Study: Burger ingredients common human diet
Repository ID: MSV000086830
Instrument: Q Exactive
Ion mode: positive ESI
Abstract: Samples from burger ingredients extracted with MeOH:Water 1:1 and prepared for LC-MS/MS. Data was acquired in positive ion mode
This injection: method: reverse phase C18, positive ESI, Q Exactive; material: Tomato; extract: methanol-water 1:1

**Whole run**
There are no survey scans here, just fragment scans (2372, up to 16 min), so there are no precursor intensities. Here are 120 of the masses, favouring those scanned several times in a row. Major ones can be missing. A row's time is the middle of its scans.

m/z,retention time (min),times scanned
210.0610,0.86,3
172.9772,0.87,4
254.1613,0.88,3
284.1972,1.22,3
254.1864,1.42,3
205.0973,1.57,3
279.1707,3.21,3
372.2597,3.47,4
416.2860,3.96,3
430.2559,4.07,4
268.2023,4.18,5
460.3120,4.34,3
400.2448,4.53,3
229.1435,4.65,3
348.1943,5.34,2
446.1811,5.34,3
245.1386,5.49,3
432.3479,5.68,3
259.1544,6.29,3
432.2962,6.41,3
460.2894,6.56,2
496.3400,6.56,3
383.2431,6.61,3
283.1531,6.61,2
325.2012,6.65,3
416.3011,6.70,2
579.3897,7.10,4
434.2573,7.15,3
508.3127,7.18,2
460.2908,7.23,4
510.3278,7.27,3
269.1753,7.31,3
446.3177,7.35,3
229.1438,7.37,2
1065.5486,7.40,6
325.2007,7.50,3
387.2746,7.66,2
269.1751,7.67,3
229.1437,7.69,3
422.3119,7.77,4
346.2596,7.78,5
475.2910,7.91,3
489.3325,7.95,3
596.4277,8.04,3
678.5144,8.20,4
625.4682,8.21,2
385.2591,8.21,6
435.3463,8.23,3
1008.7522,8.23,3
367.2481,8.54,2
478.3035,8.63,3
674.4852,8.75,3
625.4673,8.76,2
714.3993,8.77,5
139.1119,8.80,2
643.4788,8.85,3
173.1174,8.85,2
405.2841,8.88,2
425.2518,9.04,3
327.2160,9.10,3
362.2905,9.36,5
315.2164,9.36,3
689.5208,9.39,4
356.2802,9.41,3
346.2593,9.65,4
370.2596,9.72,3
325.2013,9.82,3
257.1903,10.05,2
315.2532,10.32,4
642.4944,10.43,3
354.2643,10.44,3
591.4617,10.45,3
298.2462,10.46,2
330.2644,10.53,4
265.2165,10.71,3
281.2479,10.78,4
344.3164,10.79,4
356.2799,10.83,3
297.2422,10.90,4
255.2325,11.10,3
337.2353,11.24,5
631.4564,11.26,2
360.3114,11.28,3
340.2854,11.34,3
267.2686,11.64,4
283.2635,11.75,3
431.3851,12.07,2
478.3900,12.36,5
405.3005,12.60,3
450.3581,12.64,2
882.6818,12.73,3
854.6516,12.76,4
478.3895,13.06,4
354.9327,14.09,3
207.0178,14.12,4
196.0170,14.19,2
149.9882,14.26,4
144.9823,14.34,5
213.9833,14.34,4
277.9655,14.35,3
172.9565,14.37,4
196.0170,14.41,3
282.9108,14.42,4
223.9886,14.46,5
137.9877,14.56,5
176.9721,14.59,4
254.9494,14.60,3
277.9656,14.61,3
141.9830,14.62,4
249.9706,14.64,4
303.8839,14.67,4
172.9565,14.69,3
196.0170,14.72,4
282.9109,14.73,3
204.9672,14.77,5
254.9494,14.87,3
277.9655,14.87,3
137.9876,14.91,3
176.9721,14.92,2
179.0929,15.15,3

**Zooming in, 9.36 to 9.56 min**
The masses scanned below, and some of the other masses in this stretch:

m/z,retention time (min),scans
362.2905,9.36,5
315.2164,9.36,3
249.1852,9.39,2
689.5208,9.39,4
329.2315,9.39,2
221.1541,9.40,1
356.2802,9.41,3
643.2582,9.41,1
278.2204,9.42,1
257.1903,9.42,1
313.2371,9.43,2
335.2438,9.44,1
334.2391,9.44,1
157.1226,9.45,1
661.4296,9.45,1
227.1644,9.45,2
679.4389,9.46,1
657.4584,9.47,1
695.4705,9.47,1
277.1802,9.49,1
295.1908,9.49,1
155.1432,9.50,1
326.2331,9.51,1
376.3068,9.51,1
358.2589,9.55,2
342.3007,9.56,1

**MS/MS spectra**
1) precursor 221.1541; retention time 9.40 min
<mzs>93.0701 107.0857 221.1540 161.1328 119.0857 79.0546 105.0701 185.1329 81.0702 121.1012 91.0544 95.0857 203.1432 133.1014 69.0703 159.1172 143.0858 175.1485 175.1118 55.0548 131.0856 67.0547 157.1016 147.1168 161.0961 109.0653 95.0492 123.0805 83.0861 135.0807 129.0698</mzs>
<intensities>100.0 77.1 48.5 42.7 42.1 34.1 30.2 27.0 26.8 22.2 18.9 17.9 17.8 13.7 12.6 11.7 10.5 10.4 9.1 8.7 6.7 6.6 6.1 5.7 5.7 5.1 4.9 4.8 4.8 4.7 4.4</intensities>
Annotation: Level 3: related to the [M+H-H2O]+ ion of 7-methylidene-10-oxo-4-propan-2-ylundec-5-enoic acid, C=C(C=CC(CCC(=O)O)C(C)C)CCC(C)=O, with -CH2 (-14.0157 Da). That gives C14H21O2+. Treat the relationship as a lead only.
Fragment ions:
  55.0548 C4H7+
  67.0547 C5H7+
  69.0703 C5H9+
  79.0546 C6H7+
  81.0702 C6H9+
  91.0544 C7H7+
  93.0701 C7H9+
  95.0492 C6H7O+
  95.0857 C7H11+
  105.0701 C8H9+
  107.0857 C8H11+
  109.0653 C7H9O+
  119.0857 C9H11+
  123.0805 C8H11O+
  131.0856 C10H11+
  133.1014 C10H13+
  143.0858 C11H11+
  147.1168 C11H15+
  157.1016 C12H13+
  159.1172 C12H15+
  161.0961 C11H13O+
  161.1328 C12H17+
  175.1118 C12H15O+
  175.1485 C13H19+
  185.1329 C14H17+
  203.1432 C14H19O+
  221.1540 precursor

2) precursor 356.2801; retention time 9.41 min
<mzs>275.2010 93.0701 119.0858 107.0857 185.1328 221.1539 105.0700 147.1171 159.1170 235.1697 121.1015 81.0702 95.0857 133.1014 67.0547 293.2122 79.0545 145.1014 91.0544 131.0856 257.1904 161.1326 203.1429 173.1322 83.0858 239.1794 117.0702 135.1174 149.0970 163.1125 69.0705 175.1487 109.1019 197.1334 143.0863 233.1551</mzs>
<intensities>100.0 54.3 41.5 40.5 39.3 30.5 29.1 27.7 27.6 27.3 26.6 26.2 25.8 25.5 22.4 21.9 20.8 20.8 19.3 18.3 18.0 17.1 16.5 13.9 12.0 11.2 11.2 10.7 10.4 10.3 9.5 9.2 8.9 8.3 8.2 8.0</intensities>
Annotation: Likely formula C20H34O4 ([M+NH4]+, ion C20H38NO4+). (p = 0.81).
Fragment ions:
  67.0547 C5H7+
  69.0705 C5H9+
  79.0545 C6H7+
  81.0702 C6H9+
  83.0858 C6H11+
  91.0544 C7H7+
  93.0701 C7H9+
  95.0857 C7H11+
  105.0700 C8H9+
  107.0857 C8H11+
  109.1019 C8H13+
  117.0702 C9H9+
  119.0858 C9H11+
  131.0856 C10H11+
  133.1014 C10H13+
  135.1174 C10H15+
  143.0863 C11H11+
  145.1014 C11H13+
  147.1171 C11H15+
  149.0970 C10H13O+
  159.1170 C12H15+
  161.1326 C12H17+
  163.1125 C11H15O+
  173.1322 C13H17+
  175.1487 C13H19+
  185.1328 C14H17+
  239.1794 C18H23+
  257.1904 C18H25O+
  275.2010 C18H27O2+
  293.2122 C18H29O3+

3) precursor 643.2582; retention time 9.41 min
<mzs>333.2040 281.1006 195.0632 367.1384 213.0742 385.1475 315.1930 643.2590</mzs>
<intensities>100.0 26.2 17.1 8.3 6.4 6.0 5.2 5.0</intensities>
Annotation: Candidate ion formulas, none certain: C28H44NaO15+ 0.51. The first would be C28H44O15 as [M+Na]+. If C28H44NaO15+: peaks explained: 385.1475 C16H26NaO9+, 367.1384 C18H23O8+, 333.2040 C18H30NaO4+, 315.1930 C18H28NaO3+, 281.1006 C12H18NaO6+, 213.0742 C8H14NaO5+, 195.0632 C8H12NaO4+.

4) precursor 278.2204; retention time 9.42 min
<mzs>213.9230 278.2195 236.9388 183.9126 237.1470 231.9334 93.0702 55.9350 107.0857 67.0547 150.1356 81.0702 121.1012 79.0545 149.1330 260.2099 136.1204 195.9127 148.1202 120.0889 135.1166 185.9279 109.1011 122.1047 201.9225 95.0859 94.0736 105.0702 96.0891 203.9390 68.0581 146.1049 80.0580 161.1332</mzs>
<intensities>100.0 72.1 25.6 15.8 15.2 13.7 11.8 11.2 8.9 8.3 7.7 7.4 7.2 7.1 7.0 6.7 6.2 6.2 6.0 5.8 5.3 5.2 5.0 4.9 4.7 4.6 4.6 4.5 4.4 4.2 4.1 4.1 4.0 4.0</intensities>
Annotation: Low-mass fragments fit 109.1011 C8H13+, 81.0702 C6H9+, 67.0547 C5H7+.

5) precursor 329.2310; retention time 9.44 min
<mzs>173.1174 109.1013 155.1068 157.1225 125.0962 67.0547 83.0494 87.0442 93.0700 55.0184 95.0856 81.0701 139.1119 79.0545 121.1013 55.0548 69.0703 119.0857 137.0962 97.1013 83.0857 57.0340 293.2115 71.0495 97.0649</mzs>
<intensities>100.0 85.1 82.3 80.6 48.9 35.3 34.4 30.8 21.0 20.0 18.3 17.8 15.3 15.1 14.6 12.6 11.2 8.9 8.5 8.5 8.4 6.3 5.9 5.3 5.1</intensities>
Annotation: Likely formula C18H32O5 ([M+H]+, ion C18H33O5+). (p = 0.82).
Fragment ions:
  55.0184 C3H3O+
  55.0548 C4H7+
  57.0340 C3H5O+
  67.0547 C5H7+
  69.0703 C5H9+
  71.0495 C4H7O+
  79.0545 C6H7+
  81.0701 C6H9+
  83.0494 C5H7O+
  83.0857 C6H11+
  87.0442 C4H7O2+
  93.0700 C7H9+
  95.0856 C7H11+
  97.0649 C6H9O+
  97.1013 C7H13+
  109.1013 C8H13+
  119.0857 C9H11+
  125.0962 C8H13O+
  137.0962 C9H13O+
  139.1119 C9H15O+
  155.1068 C9H15O2+
  157.1225 C9H17O2+
  173.1174 C9H17O3+
  293.2115 C18H29O3+

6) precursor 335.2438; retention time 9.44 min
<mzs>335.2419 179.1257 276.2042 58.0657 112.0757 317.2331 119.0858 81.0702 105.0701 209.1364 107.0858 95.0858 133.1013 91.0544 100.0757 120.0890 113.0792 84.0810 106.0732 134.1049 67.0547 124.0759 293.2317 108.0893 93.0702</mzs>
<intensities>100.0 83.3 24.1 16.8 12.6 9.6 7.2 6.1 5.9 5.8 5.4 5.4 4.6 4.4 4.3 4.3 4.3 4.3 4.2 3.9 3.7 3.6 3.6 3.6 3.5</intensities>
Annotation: Losses from the precursor: H2O to 317.2331. Low-mass fragments fit 133.1013 C10H13+, 119.0858 C9H11+, 112.0757 C6H10NO+, 107.0858 C8H11+, 105.0701 C8H9+, 100.0757 C5H10NO+, 95.0858 C7H11+, 91.0544 C7H7+, 84.0810 C5H10N+, 81.0702 C6H9+, 58.0657 C3H8N+.

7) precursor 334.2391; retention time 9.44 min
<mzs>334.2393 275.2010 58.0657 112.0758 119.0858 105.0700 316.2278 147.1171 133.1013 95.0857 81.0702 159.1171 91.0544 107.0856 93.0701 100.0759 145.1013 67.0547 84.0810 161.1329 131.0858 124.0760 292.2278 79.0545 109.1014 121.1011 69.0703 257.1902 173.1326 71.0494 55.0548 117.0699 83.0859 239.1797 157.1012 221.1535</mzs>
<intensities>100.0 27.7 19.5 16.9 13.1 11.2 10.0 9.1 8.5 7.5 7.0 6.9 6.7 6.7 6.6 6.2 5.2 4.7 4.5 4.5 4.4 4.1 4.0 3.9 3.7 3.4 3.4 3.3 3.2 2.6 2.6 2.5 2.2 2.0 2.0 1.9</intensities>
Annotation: Tentative composition C20H32NO3+. (p = 0.80).
Fragment ions:
  55.0548 C4H7+
  58.0657 C3H8N+
  67.0547 C5H7+
  69.0703 C5H9+
  71.0494 C4H7O+
  79.0545 C6H7+
  81.0702 C6H9+
  83.0859 C6H11+
  84.0810 C5H10N+
  91.0544 C7H7+
  93.0701 C7H9+
  95.0857 C7H11+
  100.0759 C5H10NO+
  105.0700 C8H9+
  107.0856 C8H11+
  109.1014 C8H13+
  112.0758 C6H10NO+
  117.0699 C9H9+
  119.0858 C9H11+
  124.0760 C7H10NO+
  131.0858 C10H11+
  133.1013 C10H13+
  145.1013 C11H13+
  147.1171 C11H15+
  157.1012 C12H13+
  159.1171 C12H15+
  161.1329 C12H17+
  173.1326 C13H17+
  221.1535 C14H21O2+
  239.1797 C18H23+
  257.1902 C18H25O+
  275.2010 C18H27O2+
  292.2278 C18H30NO2+
  316.2278 C20H30NO2+
  334.2393 precursor

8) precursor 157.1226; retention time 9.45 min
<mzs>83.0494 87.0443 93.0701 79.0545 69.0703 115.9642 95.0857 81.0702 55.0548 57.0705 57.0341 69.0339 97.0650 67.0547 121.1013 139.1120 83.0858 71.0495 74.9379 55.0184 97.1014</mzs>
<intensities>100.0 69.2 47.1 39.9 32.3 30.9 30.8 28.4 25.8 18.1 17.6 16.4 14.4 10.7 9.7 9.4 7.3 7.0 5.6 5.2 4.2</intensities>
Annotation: Composition C9H17O2+; not identified further. This scan alone may not settle the call. (p = 0.95).
Fragment ions:
  55.0184 C3H3O+
  55.0548 C4H7+
  57.0341 C3H5O+
  57.0705 C4H9+
  67.0547 C5H7+
  69.0339 C4H5O+
  69.0703 C5H9+
  71.0495 C4H7O+
  79.0545 C6H7+
  81.0702 C6H9+
  83.0494 C5H7O+
  83.0858 C6H11+
  87.0443 C4H7O2+
  93.0701 C7H9+
  95.0857 C7H11+
  97.0650 C6H9O+
  97.1014 C7H13+
  139.1120 C9H15O+

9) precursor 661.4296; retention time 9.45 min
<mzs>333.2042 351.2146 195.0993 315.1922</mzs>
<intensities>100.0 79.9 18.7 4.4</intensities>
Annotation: Candidate ion formulas, none certain: C36H62NaO9+ 0.37.

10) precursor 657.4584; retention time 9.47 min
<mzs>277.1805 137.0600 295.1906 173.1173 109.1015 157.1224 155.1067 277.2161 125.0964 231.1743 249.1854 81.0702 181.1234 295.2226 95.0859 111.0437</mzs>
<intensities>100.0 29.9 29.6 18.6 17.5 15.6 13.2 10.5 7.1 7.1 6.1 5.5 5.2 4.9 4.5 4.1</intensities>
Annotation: Candidate ion formulas, none certain: C36H65O10+ 0.77; C37H61N4O6+ 0.12. The first would be C36H64O10 as [M+H]+. If C36H65O10+: assigned ions: 295.1906 C17H27O4+, 277.2161 C18H29O2+, 277.1805 C17H25O3+, 249.1854 C16H25O2+, 231.1743 C16H23O+, 181.1234 C11H17O2+, 173.1173 C9H17O3+, 157.1224 C9H17O2+, 155.1067 C9H15O2+, 137.0600 C8H9O2+, 125.0964 C8H13O+, 111.0437 C6H7O2+, 109.1015 C8H13+, 95.0859 C7H11+, 81.0702 C6H9+.

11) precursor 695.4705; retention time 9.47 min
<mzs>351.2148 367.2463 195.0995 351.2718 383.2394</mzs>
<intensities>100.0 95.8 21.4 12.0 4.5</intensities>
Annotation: Unassigned.

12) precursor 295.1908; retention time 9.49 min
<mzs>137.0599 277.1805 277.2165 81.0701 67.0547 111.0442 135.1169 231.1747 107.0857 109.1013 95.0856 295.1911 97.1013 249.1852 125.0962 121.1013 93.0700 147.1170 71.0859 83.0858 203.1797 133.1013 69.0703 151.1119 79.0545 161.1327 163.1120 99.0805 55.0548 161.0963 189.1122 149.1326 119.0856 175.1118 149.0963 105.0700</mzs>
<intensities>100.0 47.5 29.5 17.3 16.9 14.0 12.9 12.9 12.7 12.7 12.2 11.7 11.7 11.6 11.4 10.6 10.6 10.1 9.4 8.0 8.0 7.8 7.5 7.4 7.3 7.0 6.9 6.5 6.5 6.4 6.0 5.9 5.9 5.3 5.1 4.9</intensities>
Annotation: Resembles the [M+H-2H2O]+ spectrum of FA 18:2;O3 (m/z 293.2111); the precursor differs by +O -CH2. Ion formula C17H27O4+. The link is tentative.
Fragment ions:
  55.0548 C4H7+
  67.0547 C5H7+
  69.0703 C5H9+
  79.0545 C6H7+
  81.0701 C6H9+
  83.0858 C6H11+
  93.0700 C7H9+
  95.0856 C7H11+
  97.1013 C7H13+
  99.0805 C6H11O+
  105.0700 C8H9+
  107.0857 C8H11+
  109.1013 C8H13+
  111.0442 C6H7O2+
  119.0856 C9H11+
  125.0962 C8H13O+
  133.1013 C10H13+
  135.1169 C10H15+
  137.0599 C8H9O2+
  147.1170 C11H15+
  149.0963 C10H13O+
  149.1326 C11H17+
  151.1119 C10H15O+
  161.0963 C11H13O+
  161.1327 C12H17+
  163.1120 C11H15O+
  175.1118 C12H15O+
  189.1122 C9H17O4+
  231.1747 C16H23O+
  249.1852 C16H25O2+
  277.1805 C17H25O3+
  295.1911 precursor

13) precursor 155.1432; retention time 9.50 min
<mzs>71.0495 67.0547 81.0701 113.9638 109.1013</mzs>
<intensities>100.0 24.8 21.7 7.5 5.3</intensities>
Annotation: Composition C10H19O+; not identified further. (p = 1.00).
Fragment ions:
  67.0547 C5H7+
  71.0495 C4H7O+
  81.0701 C6H9+
  109.1013 C8H13+

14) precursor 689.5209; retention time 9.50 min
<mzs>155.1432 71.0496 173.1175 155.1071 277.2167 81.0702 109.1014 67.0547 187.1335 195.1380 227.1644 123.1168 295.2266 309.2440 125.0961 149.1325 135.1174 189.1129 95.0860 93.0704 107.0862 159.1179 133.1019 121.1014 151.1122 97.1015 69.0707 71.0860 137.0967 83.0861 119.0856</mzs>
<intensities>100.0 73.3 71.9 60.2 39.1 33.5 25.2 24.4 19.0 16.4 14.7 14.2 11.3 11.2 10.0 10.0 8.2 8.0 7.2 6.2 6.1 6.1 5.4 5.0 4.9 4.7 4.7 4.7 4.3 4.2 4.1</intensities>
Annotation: Tentative composition C38H73O10+. (p = 0.75).
Fragment ions:
  67.0547 C5H7+
  69.0707 C5H9+
  71.0496 C4H7O+
  71.0860 C5H11+
  81.0702 C6H9+
  83.0861 C6H11+
  93.0704 C7H9+
  95.0860 C7H11+
  97.1015 C7H13+
  107.0862 C8H11+
  109.1014 C8H13+
  119.0856 C9H11+
  123.1168 C9H15+
  125.0961 C8H13O+
  133.1019 C10H13+
  135.1174 C10H15+
  137.0967 C9H13O+
  149.1325 C11H17+
  151.1122 C10H15O+
  155.1071 C9H15O2+
  155.1432 C10H19O+
  159.1179 C12H15+
  173.1175 C9H17O3+
  187.1335 C10H19O3+
  189.1129 C9H17O4+
  195.1380 C12H19O2+
  227.1644 C13H23O3+
  277.2167 C18H29O2+
  295.2266 C18H31O3+
  309.2440 C19H33O3+

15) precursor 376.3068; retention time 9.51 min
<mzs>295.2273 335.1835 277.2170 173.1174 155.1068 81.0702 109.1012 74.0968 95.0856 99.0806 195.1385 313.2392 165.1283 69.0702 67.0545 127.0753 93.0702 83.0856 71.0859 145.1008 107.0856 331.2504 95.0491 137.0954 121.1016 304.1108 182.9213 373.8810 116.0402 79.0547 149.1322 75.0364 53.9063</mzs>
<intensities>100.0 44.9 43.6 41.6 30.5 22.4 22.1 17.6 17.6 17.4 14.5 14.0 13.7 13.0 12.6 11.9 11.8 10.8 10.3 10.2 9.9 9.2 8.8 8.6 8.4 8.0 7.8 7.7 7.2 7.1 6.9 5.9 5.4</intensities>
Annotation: Tentative composition C20H42NO5+. (p = 0.56).
Fragment ions:
  67.0545 C5H7+
  69.0702 C5H9+
  71.0859 C5H11+
  79.0547 C6H7+
  81.0702 C6H9+
  83.0856 C6H11+
  93.0702 C7H9+
  95.0491 C6H7O+
  95.0856 C7H11+
  99.0806 C6H11O+
  107.0856 C8H11+
  109.1012 C8H13+
  127.0753 C7H11O2+
  137.0954 C9H13O+
  145.1008 C11H13+
  149.1322 C11H17+
  155.1068 C9H15O2+
  165.1283 C11H17O+
  173.1174 C9H17O3+
  195.1385 C12H19O2+
  277.2170 C18H29O2+
  295.2273 C18H31O3+

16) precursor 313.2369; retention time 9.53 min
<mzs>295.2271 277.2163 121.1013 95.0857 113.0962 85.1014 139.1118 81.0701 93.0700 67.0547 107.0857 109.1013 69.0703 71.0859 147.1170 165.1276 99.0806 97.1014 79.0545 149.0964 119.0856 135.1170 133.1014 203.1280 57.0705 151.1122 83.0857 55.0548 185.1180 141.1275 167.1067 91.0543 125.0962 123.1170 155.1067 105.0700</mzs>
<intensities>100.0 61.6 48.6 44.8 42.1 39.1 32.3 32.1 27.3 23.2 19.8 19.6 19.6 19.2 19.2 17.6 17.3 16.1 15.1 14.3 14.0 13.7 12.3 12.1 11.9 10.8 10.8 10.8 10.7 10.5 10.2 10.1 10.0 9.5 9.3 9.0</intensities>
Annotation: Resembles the [M+H-H2O]+ spectrum of FA 18:1;O2 (m/z 297.2424); the precursor differs by +O. That gives C18H33O4+. Reads as an extra oxygen (hydroxylated or oxidized form). The link is tentative.
Fragment ions:
  55.0548 C4H7+
  57.0705 C4H9+
  67.0547 C5H7+
  69.0703 C5H9+
  71.0859 C5H11+
  79.0545 C6H7+
  81.0701 C6H9+
  83.0857 C6H11+
  85.1014 C6H13+
  91.0543 C7H7+
  93.0700 C7H9+
  95.0857 C7H11+
  97.1014 C7H13+
  99.0806 C6H11O+
  105.0700 C8H9+
  107.0857 C8H11+
  109.1013 C8H13+
  113.0962 C7H13O+
  119.0856 C9H11+
  123.1170 C9H15+
  125.0962 C8H13O+
  133.1014 C10H13+
  135.1170 C10H15+
  139.1118 C9H15O+
  147.1170 C11H15+
  149.0964 C10H13O+
  151.1122 C10H15O+
  165.1276 C11H17O+
  167.1067 C10H15O2+
  277.2163 C18H29O2+
  295.2271 C18H31O3+

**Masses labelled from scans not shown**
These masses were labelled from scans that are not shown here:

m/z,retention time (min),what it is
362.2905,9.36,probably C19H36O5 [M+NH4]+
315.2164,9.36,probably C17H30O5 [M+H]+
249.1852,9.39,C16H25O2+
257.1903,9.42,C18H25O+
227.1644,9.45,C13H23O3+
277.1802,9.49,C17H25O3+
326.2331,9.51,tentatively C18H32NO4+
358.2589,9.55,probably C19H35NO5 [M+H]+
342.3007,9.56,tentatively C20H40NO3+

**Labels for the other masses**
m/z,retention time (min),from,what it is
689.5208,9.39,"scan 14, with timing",probably [2M+H]+ of the molecule that gives 362.2905 (C19H36O5)
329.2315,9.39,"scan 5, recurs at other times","probably C18H32O5 [M+H]+ (perhaps background, or a peak's tail)"
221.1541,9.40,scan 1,C14H21O2+
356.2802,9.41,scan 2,probably C20H34O4 [M+NH4]+
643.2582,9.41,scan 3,unlabelled
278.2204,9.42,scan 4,unlabelled
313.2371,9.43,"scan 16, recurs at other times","C18H33O4+ (perhaps background, or a peak's tail)"
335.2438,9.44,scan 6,unlabelled
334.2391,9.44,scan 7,tentatively C20H32NO3+
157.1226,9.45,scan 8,probably C9H17O2+
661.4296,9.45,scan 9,unlabelled
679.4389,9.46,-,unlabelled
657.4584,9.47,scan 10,unlabelled
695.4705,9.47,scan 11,unlabelled
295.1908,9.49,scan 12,C17H27O4+
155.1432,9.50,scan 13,C10H19O+
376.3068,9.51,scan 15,tentatively C20H42NO5+

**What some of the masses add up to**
- At 9.36 min, 2 masses probably come from one molecule, C19H36O5: 362.2905 [M+NH4]+ and 689.5208 [2M+H]+.